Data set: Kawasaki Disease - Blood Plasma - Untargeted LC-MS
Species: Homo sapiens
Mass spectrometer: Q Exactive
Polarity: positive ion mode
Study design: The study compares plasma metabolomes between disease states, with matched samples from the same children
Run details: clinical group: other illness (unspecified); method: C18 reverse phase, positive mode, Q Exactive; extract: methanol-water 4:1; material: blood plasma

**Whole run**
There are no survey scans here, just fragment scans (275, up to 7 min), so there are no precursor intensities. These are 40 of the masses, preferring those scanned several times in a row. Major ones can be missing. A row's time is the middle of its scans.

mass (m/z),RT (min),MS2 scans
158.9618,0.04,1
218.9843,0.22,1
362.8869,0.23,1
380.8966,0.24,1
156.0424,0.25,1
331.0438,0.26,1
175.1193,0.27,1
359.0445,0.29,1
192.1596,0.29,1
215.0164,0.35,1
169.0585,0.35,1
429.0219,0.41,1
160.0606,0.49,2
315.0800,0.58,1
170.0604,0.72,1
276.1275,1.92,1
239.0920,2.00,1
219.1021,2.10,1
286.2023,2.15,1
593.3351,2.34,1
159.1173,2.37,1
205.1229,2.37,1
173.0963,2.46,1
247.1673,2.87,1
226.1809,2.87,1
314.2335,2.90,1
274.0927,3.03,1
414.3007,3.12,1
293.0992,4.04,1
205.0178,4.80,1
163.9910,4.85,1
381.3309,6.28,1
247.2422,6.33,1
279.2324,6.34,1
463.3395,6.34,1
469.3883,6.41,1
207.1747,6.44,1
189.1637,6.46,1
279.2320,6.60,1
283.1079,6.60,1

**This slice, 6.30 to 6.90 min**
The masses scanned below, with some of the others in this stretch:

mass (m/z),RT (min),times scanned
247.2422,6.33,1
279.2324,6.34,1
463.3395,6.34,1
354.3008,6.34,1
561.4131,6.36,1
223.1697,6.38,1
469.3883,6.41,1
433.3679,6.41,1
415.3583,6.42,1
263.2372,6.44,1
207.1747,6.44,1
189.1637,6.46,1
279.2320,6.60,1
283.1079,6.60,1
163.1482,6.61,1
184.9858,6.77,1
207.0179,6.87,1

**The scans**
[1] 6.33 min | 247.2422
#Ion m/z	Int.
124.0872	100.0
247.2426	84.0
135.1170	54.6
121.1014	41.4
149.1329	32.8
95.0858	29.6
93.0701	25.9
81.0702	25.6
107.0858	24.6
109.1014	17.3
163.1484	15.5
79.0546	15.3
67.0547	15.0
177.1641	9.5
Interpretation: The ion is C18H31+.
Peak formulas, by exact mass:
- 247.2426 = precursor
- 177.1641 = C13H21+
- 163.1484 = C12H19+
- 149.1329 = C11H17+
- 135.1170 = C10H15+
- 121.1014 = C9H13+
- 109.1014 = C8H13+
- 107.0858 = C8H11+
- 95.0858 = C7H11+
- 93.0701 = C7H9+
- 81.0702 = C6H9+
- 79.0546 = C6H7+
- 67.0547 = C5H7+

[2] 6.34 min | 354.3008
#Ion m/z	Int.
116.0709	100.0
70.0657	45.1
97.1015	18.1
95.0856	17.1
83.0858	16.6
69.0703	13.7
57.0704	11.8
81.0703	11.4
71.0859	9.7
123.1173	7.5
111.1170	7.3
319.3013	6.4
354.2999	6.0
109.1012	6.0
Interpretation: The ion is C21H40NO3+. Class: Carboxylic acids and derivatives.
Peak formulas, by exact mass:
- 354.2999 = precursor
- 123.1173 = C9H15+
- 116.0709 = C5H10NO2+
- 111.1170 = C8H15+
- 109.1012 = C8H13+
- 97.1015 = C7H13+
- 95.0856 = C7H11+
- 83.0858 = C6H11+
- 81.0703 = C6H9+
- 71.0859 = C5H11+
- 70.0657 = C4H8N+
- 69.0703 = C5H9+
- 57.0704 = C4H9+

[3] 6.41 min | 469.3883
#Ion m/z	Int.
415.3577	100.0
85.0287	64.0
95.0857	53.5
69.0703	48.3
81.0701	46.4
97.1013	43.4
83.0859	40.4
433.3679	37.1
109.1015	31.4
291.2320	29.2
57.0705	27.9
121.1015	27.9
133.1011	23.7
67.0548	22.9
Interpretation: Tentative composition C28H53O5+. This ion alone may not settle the call.
Peak formulas, by exact mass:
- 433.3679 = C28H49O3+
- 415.3577 = C28H47O2+
- 133.1011 = C10H13+
- 121.1015 = C9H13+
- 109.1015 = C8H13+
- 97.1013 = C7H13+
- 95.0857 = C7H11+
- 85.0287 = C4H5O2+
- 83.0859 = C6H11+
- 81.0701 = C6H9+
- 69.0703 = C5H9+
- 67.0548 = C5H7+
- 57.0705 = C4H9+

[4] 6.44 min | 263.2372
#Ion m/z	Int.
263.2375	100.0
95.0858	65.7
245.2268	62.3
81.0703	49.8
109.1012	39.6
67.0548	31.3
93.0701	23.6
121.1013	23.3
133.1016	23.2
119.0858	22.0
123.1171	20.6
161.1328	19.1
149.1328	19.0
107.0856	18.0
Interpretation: The ion is C18H31O+.
Peak formulas, by exact mass:
- 263.2375 = precursor
- 245.2268 = C18H29+
- 161.1328 = C12H17+
- 149.1328 = C11H17+
- 133.1016 = C10H13+
- 123.1171 = C9H15+
- 121.1013 = C9H13+
- 119.0858 = C9H11+
- 109.1012 = C8H13+
- 107.0856 = C8H11+
- 95.0858 = C7H11+
- 93.0701 = C7H9+
- 81.0703 = C6H9+
- 67.0548 = C5H7+

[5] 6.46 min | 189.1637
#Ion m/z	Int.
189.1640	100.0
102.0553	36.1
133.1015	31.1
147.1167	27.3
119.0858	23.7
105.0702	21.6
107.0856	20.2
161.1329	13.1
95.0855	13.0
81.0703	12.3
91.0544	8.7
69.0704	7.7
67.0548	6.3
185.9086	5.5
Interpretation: The ion is C14H21+.
Peak formulas, by exact mass:
- 189.1640 = precursor
- 161.1329 = C12H17+
- 147.1167 = C11H15+
- 133.1015 = C10H13+
- 119.0858 = C9H11+
- 107.0856 = C8H11+
- 105.0702 = C8H9+
- 95.0855 = C7H11+
- 91.0544 = C7H7+
- 81.0703 = C6H9+
- 69.0704 = C5H9+
- 67.0548 = C5H7+
Structure candidates for C14H22O [M+H-H2O]+, most likely first:
- C=C(C)C1CCC2(C)CCC(O)C=C2C1, p=0.09
- CC1(O)CCC2C=CCC3C(C21)C3(C)C (in silico), p=0.03
- CC1=CC2(C=CC(C)O2)C(C(C)C)CC1, p=0.03
- something else, p=0.85

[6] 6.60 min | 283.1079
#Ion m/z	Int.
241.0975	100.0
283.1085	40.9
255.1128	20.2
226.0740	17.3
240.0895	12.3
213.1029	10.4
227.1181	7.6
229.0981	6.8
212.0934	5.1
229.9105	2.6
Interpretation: Tentative composition C16H15N2O3+. This spectrum alone may not be enough to confirm it.
Peak formulas, by exact mass:
- 283.1085 = precursor
- 255.1128 = C15H15N2O2+
- 241.0975 = C14H13N2O2+
- 240.0895 = C14H12N2O2+•
- 229.0981 = C13H13N2O2+
- 227.1181 = C14H15N2O+
- 226.0740 = C13H10N2O2+•
- 213.1029 = C13H13N2O+

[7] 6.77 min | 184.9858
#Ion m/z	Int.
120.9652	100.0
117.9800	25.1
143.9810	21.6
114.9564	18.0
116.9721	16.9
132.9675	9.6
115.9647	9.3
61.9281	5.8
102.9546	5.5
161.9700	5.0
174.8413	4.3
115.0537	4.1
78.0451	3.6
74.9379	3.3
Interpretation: Reads as inorganic or metal-containing ion. A better scan would help confirm this.

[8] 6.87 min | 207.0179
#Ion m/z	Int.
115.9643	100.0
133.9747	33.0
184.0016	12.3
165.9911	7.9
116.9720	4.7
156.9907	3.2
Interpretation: Reads as inorganic or metal-containing ion. A better scan would help confirm this.

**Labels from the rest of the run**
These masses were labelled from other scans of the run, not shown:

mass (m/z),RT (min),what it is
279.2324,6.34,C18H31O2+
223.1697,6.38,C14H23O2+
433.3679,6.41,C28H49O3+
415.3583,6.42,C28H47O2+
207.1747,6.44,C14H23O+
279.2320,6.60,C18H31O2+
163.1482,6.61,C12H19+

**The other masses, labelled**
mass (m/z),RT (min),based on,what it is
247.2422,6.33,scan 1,C18H31+
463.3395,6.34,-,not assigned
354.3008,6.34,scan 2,C21H40NO3+
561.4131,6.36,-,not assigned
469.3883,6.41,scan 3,tentatively C28H53O5+
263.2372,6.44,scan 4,C18H31O+
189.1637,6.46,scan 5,C14H21+
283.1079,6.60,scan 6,tentatively C16H15N2O3+
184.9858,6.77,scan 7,probably an inorganic or metal-containing ion
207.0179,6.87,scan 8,probably an inorganic or metal-containing ion